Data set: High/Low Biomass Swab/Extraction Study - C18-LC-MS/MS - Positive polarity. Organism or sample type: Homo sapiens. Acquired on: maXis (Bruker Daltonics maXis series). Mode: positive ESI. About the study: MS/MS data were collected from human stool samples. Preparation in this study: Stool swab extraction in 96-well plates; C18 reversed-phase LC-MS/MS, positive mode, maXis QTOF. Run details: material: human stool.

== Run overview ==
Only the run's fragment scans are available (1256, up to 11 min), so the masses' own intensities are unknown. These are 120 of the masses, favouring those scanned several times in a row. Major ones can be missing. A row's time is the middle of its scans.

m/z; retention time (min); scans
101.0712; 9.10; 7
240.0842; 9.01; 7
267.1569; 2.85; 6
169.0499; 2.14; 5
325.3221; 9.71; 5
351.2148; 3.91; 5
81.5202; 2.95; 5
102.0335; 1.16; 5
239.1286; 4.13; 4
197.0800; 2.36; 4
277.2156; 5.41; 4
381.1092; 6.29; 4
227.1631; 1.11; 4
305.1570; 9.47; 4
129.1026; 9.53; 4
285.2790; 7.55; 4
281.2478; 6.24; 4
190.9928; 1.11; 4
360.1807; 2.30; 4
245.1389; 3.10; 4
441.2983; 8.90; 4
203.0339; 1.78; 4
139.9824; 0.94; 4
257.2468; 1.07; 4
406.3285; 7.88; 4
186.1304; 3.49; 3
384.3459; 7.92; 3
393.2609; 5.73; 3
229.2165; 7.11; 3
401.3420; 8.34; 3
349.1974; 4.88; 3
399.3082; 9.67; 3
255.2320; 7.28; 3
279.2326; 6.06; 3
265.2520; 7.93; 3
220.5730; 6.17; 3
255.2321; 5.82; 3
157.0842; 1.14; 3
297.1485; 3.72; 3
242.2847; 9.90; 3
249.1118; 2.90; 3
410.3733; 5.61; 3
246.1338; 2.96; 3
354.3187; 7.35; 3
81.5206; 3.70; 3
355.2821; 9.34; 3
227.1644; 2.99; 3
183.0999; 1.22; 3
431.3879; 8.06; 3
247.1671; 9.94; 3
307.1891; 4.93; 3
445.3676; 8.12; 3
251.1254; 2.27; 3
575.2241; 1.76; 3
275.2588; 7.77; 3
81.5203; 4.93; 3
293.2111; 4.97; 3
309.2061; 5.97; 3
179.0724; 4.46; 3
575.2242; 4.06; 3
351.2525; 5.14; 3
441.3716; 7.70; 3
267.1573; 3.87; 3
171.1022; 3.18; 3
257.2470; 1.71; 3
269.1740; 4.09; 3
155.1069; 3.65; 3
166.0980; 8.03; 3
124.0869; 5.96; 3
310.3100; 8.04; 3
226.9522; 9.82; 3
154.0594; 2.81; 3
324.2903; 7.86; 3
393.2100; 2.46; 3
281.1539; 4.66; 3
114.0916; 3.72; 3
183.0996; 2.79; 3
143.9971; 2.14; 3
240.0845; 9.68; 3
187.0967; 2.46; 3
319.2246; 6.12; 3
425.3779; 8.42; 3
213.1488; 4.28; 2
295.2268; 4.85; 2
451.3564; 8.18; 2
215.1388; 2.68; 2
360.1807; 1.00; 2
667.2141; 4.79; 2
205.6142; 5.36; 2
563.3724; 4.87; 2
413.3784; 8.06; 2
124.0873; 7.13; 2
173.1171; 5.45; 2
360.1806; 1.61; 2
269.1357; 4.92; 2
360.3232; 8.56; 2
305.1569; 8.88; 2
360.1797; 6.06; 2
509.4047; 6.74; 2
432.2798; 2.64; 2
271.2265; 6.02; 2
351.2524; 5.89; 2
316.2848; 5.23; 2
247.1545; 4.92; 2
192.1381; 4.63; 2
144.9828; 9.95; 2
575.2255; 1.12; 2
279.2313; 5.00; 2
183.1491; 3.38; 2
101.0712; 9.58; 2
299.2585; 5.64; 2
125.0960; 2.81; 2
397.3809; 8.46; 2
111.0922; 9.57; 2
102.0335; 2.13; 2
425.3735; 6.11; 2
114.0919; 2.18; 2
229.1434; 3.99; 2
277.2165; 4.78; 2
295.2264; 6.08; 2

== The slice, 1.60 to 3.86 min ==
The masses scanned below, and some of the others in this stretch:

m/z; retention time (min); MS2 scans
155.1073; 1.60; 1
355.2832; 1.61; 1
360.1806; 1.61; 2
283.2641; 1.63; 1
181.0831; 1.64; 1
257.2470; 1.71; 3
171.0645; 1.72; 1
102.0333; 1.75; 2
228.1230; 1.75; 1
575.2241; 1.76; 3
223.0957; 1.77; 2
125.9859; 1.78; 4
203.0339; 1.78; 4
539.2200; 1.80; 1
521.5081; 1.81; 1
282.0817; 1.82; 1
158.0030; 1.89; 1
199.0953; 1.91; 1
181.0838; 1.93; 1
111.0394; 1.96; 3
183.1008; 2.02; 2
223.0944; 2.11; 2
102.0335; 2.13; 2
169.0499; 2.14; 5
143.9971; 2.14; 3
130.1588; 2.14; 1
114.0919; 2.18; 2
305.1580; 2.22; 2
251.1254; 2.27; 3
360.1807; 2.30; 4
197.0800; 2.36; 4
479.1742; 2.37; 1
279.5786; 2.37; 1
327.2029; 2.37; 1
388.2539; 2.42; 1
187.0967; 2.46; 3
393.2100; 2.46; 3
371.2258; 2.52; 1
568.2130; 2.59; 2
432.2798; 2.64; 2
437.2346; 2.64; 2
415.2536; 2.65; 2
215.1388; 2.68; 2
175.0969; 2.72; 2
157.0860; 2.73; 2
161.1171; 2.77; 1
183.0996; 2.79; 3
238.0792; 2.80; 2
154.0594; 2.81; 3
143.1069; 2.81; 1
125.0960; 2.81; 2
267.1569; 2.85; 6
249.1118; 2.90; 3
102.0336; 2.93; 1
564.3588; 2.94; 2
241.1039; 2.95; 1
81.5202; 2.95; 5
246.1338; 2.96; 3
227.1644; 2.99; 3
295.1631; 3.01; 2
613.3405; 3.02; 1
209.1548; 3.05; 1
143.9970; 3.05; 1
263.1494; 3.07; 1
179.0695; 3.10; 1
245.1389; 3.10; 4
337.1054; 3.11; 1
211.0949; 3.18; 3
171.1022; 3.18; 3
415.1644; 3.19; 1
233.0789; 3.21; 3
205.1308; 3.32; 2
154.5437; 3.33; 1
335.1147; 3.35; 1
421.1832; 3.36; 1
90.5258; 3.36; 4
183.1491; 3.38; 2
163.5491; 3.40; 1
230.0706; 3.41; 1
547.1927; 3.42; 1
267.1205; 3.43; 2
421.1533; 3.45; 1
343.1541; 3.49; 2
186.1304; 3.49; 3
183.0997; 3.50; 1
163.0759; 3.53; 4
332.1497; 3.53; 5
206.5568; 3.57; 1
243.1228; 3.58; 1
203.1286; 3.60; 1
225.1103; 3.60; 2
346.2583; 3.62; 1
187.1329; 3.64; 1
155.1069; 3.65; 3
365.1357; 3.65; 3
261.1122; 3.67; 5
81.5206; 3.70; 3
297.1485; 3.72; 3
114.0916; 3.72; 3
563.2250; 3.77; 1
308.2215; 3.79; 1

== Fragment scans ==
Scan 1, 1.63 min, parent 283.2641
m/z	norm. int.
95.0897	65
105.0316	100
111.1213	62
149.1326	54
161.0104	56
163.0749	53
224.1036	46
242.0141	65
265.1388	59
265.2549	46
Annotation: Ion formula probably C18H35O2+. Much of the strong signal is not assigned to this ion.

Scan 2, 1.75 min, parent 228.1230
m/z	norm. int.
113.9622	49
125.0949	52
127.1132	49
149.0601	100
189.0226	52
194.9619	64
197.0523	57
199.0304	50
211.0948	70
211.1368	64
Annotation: Ion formula probably C11H18NO4+. Much of the strong signal is not assigned to this ion.

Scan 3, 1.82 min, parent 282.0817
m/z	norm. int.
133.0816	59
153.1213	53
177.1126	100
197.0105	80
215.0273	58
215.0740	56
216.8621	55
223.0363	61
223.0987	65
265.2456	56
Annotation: Not annotated.

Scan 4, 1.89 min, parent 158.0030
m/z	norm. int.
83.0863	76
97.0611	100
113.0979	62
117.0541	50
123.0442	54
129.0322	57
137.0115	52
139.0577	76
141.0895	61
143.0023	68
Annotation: Not annotated.

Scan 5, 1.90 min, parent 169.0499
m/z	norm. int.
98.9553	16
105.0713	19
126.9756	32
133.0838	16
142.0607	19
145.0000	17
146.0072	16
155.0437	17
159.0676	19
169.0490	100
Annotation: Ion formula probably C8H9O4+. A better scan would help confirm this. Much of the strong signal is not assigned to this ion.

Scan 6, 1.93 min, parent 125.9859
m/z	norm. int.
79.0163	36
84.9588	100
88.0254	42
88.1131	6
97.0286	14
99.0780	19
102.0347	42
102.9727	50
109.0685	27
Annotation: Not annotated.

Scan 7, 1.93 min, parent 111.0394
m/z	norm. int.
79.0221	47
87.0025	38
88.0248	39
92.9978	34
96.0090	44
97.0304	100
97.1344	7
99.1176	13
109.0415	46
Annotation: Not annotated.

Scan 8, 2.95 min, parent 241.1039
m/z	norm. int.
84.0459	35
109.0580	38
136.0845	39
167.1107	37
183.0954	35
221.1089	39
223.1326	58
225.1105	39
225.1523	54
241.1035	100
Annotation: Ion formula probably C10H18NaO5+. This ion alone may not settle the call. Much of the strong signal is not assigned to this ion.

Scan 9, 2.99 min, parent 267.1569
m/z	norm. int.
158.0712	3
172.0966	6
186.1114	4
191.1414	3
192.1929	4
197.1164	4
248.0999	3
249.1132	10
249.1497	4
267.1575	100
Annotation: Ion formula probably C15H23O4+. A better scan would help confirm this.

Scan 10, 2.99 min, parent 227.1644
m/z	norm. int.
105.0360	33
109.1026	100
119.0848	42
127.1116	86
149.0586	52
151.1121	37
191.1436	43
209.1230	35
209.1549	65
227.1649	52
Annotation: Ion formula C13H23O3+; adduct and structure open.

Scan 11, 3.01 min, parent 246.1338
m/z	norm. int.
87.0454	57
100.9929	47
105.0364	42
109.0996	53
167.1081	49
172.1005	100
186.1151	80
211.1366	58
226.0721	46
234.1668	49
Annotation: Ion formula probably C11H20NO5+. A better scan would help confirm this. Much of the strong signal is not assigned to this ion.

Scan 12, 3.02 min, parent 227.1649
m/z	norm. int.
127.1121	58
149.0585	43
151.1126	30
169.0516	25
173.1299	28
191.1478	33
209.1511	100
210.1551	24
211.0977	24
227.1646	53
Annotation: Ion formula probably C13H23O3+. Much of the strong signal is not assigned to this ion.

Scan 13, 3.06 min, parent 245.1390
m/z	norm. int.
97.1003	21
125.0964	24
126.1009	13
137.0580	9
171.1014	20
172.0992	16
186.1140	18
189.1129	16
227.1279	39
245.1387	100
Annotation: Ion formula probably C12H21O5+.

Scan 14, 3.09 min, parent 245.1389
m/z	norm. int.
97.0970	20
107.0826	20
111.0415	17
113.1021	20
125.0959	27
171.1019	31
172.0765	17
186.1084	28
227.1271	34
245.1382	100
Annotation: Ion formula C12H21O5+; adduct and structure open. A better scan would help confirm this. Much of the strong signal is not assigned to this ion.

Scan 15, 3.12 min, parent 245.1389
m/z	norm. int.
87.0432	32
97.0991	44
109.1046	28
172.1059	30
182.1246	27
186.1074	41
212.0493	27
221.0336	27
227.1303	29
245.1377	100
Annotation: Ion formula probably C12H21O5+. A better scan would help confirm this. Much of the strong signal is not assigned to this ion.

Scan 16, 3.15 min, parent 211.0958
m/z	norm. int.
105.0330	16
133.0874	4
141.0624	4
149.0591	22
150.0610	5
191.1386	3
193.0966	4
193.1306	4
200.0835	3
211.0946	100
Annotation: Ion formula probably C11H15O4+.

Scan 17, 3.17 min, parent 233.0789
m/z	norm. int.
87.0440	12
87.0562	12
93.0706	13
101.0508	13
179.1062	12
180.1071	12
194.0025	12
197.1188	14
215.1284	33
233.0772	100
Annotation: Ion formula probably C11H14NaO4+. This ion alone may not settle the call. Much of the strong signal is not assigned to this ion.

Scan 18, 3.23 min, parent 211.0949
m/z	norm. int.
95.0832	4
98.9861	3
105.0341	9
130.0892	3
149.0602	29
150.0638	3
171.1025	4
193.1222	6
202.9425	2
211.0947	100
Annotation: Ion C11H15O4+, likely [M+H]+ of C11H14O4; structure open. A better scan would help confirm this.
Chance of each structure for C11H14O4 [M+H]+: 2-(2-Hydroxyethoxy)ethyl benzoate, O=C(OCCOCCO)c1ccccc1: 0.10; none of these: 0.90
Fragment ions: 105.0341 C7H5O+; 149.0602 C9H9O2+; 211.0947 C11H15O4+ precursor

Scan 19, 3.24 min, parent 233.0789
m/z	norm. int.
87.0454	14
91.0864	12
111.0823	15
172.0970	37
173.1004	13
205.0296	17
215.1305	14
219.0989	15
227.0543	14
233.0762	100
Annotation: Ion formula probably C11H14NaO4+. This ion alone may not settle the call. Much of the strong signal is not assigned to this ion.

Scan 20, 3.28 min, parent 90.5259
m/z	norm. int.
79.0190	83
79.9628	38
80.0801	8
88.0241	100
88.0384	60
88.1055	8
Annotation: No annotation.

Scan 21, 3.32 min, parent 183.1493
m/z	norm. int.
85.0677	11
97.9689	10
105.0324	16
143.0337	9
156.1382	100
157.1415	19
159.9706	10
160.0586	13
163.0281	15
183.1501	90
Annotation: Ion formula probably C10H19N2O+.
Fragment ions: 156.1382 C9H18NO+; 183.1501 C10H19N2O+ precursor

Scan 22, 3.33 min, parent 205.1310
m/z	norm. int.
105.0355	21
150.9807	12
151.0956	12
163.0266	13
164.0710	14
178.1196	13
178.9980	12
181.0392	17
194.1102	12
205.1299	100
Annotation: Ion formula C10H18N2NaO+; adduct and structure open. This ion alone may not settle the call.

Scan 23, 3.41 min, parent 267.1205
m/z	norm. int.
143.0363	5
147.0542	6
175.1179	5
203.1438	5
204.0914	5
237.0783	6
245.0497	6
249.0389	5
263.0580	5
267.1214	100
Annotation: Ion formula probably C12H20NaO5+. This ion alone may not settle the call.

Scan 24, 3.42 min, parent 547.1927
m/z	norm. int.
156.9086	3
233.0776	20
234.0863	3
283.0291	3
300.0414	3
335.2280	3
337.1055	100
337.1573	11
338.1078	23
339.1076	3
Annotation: Formula candidates: C26H31N2O11+, score 0.10.

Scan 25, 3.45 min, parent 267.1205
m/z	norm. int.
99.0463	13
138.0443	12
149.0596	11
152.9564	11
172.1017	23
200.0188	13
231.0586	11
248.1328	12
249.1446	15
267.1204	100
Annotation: Ion formula probably C12H20NaO5+. This ion alone may not settle the call.

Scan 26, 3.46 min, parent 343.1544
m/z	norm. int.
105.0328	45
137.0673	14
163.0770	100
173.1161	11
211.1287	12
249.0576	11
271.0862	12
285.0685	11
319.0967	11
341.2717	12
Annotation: [M+H]+ of C20H22O5; best candidate, uncertain: Di(propylene glycol) dibenzoate, CC(COCC(C)OC(=O)c1ccccc1)OC(=O)c1ccccc1. Class: Benzene and substituted derivatives.
Chance of each structure for C20H22O5 [M+H]+: Di(propylene glycol) dibenzoate, CC(COCC(C)OC(=O)c1ccccc1)OC(=O)c1ccccc1: 0.54; 3-(3-benzoyloxypropoxy)propyl benzoate, O=C(OCCCOCCCOC(=O)c1ccccc1)c1ccccc1: 0.08; 2-(2-benzoyloxypropoxy)propyl benzoate, CC(COC(=O)c1ccccc1)OCC(C)OC(=O)c1ccccc1: 0.07; none of these: 0.31
Fragment ions: 105.0328 C7H5O+; 163.0770 C10H11O2+; 173.1161 C9H17O3+

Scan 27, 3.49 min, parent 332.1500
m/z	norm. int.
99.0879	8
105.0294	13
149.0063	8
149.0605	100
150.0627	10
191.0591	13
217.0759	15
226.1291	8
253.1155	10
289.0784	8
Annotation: Ion formula probably C18H22NO5+.
Chance of each structure for C18H18O5 [M+NH4]+: Diethylene glycol dibenzoate, O=C(OCCOCCOC(=O)c1ccccc1)c1ccccc1: 0.21; none of these: 0.79
Fragment ions: 149.0605 C9H9O2+

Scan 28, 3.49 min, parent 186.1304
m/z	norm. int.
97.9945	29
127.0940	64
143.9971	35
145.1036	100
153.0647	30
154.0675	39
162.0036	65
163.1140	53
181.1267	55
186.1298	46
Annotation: No annotation.

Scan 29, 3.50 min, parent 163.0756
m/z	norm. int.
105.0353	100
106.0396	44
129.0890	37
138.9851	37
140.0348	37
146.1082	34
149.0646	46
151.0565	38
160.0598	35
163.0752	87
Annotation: Ion formula probably C10H11O2+. A better scan would help confirm this. Much of the strong signal is not assigned to this ion.

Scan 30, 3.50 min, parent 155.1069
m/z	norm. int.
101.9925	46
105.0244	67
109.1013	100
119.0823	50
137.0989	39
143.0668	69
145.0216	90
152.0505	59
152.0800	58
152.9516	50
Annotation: Ion formula C9H15O2+; adduct and structure open. Much of the strong signal is not assigned to this ion.

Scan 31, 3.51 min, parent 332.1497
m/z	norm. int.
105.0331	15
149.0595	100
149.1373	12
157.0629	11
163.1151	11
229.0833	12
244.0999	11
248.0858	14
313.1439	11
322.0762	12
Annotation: Ion formula probably C18H22NO5+.
Chance of each structure for C18H18O5 [M+NH4]+: Diethylene glycol dibenzoate, O=C(OCCOCCOC(=O)c1ccccc1)c1ccccc1: 0.20; none of these: 0.80
Fragment ions: 105.0331 C7H5O+; 149.0595 C9H9O2+

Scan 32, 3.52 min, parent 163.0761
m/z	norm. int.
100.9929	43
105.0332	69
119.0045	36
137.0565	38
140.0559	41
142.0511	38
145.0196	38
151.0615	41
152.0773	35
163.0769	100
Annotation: Ion formula C10H11O2+; adduct and structure open. A better scan would help confirm this. Much of the strong signal is not assigned to this ion.

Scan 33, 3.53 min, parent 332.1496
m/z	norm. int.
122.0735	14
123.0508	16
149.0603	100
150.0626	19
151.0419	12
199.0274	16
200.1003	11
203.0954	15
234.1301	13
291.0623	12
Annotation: Ion formula probably C18H22NO5+.
Fragment ions: 149.0603 C9H9O2+; 234.1301 C17H16N+

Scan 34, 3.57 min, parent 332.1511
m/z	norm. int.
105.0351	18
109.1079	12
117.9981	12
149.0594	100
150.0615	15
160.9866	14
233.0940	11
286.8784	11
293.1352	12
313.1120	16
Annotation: Ion formula probably C18H22NO5+.

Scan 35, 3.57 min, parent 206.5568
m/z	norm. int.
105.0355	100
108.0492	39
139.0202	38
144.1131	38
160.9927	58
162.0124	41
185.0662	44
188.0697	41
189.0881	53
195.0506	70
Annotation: No confident match or formula.

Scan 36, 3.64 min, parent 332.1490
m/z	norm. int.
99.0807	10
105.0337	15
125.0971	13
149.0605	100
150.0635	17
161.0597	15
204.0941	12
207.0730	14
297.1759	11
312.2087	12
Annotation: Ion formula probably C18H22NO5+.
Fragment ions: 99.0807 C6H11O+; 105.0337 C7H5O+; 125.0971 C8H13O+; 149.0605 C9H9O2+; 161.0597 C10H9O2+

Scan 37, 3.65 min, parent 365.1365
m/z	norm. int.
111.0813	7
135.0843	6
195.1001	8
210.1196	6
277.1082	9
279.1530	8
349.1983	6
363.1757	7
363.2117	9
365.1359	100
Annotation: Ion formula probably C20H22NaO5+. This ion alone may not settle the call.

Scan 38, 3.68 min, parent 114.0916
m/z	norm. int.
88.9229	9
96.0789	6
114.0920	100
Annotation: Ion formula C6H12NO+; adduct and structure open. A better scan would help confirm this.

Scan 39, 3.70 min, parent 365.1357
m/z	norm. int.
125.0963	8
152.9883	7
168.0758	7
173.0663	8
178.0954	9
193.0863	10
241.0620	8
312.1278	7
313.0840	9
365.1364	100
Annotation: Ion formula probably C20H22NaO5+. This ion alone may not settle the call.

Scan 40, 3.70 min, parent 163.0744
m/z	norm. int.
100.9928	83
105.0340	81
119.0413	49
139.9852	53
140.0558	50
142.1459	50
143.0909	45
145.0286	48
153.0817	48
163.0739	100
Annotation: Ion formula probably C10H11O2+. A better scan would help confirm this. Much of the strong signal is not assigned to this ion.

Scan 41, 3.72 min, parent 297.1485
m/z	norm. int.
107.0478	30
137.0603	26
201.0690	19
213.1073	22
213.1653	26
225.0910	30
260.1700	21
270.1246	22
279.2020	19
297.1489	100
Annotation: Ion formula probably C19H21O3+. Much of the strong signal is not assigned to this ion.

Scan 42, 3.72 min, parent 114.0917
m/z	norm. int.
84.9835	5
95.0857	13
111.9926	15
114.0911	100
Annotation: Ion formula probably C6H12NO+.

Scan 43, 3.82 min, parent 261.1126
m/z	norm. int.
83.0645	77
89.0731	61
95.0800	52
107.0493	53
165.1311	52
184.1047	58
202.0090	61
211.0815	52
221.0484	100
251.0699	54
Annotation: Ion formula probably C13H18NaO4+. This ion alone may not settle the call. Much of the strong signal is not assigned to this ion.

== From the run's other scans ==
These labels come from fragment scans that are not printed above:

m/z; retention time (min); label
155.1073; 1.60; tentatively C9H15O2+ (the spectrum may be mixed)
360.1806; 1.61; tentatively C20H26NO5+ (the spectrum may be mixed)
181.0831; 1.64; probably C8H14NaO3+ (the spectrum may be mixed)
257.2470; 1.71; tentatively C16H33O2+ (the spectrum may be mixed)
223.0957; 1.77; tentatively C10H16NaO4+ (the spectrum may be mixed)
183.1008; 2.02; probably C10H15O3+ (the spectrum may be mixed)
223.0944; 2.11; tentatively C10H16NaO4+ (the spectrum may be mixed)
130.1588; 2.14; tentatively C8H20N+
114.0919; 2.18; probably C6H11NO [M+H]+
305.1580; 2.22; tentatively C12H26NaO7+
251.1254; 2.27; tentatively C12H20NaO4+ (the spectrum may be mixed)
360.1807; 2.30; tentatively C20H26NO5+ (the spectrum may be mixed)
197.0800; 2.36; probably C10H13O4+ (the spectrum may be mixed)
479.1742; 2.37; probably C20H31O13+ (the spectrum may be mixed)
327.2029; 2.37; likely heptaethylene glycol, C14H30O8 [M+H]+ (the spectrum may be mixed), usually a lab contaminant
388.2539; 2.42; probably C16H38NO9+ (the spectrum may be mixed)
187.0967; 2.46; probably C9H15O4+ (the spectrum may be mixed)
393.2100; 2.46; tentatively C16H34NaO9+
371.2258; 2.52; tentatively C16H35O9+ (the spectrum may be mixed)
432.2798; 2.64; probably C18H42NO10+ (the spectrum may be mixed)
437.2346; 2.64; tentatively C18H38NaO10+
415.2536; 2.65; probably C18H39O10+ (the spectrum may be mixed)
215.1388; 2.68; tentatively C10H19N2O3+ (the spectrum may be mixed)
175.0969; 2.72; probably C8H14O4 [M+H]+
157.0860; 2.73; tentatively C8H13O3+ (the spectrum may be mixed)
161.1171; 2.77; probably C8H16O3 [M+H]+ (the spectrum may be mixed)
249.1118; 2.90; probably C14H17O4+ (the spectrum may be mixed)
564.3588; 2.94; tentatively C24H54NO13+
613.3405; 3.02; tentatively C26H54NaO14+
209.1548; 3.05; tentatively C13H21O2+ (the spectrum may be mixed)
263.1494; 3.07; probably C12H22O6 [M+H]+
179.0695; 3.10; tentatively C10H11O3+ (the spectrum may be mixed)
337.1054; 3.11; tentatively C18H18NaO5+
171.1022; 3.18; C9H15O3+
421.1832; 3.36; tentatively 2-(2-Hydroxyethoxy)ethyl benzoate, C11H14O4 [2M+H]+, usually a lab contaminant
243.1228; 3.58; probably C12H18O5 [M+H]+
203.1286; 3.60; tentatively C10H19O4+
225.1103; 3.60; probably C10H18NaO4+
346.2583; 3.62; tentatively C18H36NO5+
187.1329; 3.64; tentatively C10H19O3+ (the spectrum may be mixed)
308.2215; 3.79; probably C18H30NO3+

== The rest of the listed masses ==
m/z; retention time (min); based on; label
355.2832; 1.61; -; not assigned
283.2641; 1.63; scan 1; tentatively C18H35O2+ (the spectrum may be mixed)
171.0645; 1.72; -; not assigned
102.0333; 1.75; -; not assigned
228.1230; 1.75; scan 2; tentatively C11H18NO4+ (the spectrum may be mixed)
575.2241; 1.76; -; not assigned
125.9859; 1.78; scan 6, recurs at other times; not assigned (perhaps background, or a peak's tail)
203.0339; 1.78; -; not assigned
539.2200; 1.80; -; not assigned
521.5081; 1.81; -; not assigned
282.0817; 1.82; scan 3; not assigned
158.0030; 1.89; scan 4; not assigned
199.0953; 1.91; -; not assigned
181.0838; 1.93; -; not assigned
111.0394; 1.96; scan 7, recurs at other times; not assigned (perhaps background, or a peak's tail)
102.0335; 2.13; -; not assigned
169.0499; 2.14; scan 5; tentatively C8H9O4+ (the spectrum may be mixed)
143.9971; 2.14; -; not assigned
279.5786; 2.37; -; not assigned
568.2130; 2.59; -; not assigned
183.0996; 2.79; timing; probably [M+Na]+ of the molecule that gives 161.1171 (C8H16O3)
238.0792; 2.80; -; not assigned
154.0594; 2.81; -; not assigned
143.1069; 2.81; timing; probably [M+H-H2O]+ of the molecule that gives 161.1171 (C8H16O3)
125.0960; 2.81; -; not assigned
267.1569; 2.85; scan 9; tentatively C15H23O4+
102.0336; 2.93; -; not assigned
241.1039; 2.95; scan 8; tentatively C10H18NaO5+ (the spectrum may be mixed)
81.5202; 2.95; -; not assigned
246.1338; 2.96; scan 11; tentatively C11H20NO5+ (the spectrum may be mixed)
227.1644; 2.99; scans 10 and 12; probably C13H23O3+
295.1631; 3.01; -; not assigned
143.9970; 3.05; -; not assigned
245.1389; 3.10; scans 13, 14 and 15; tentatively C12H21O5+
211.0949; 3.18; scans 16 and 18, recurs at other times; probably C11H14O4 [M+H]+ (perhaps background, or a peak's tail)
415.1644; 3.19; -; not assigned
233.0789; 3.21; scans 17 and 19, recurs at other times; tentatively C11H14NaO4+ (the spectrum may be mixed) (perhaps background, or a peak's tail)
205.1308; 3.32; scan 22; probably C10H18N2NaO+
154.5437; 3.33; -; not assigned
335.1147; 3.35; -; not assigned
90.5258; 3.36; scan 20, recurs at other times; not assigned (perhaps background, or a peak's tail)
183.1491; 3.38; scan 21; tentatively C10H19N2O+
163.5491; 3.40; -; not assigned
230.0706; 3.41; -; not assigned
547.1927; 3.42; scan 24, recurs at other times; not assigned (perhaps background, or a peak's tail)
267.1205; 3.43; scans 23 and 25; tentatively C12H20NaO5+
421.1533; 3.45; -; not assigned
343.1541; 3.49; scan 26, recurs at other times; tentatively Di(propylene glycol) dibenzoate, C20H22O5 [M+H]+, usually a lab contaminant (perhaps background, or a peak's tail)
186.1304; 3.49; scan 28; not assigned
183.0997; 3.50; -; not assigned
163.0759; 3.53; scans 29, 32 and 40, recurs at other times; tentatively C10H11O2+ (the spectrum may be mixed) (perhaps background, or a peak's tail)
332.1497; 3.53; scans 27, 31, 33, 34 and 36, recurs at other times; tentatively C18H22NO5+ (perhaps background, or a peak's tail)
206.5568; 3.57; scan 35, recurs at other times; not assigned (perhaps background, or a peak's tail)
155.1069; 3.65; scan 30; probably C9H15O2+ (the spectrum may be mixed)
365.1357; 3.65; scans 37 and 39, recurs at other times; tentatively C20H22NaO5+ (perhaps background, or a peak's tail)
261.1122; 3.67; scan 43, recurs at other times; tentatively C13H18NaO4+ (the spectrum may be mixed) (perhaps background, or a peak's tail)
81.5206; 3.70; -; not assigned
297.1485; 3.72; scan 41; tentatively C19H21O3+ (the spectrum may be mixed)
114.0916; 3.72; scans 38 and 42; probably C6H12NO+
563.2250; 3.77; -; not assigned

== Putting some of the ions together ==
- At 2.77 min, 3 masses probably come from one molecule, C8H16O3: 161.1171 [M+H]+, 183.0996 [M+Na]+ and 143.1069 [M+H-H2O]+.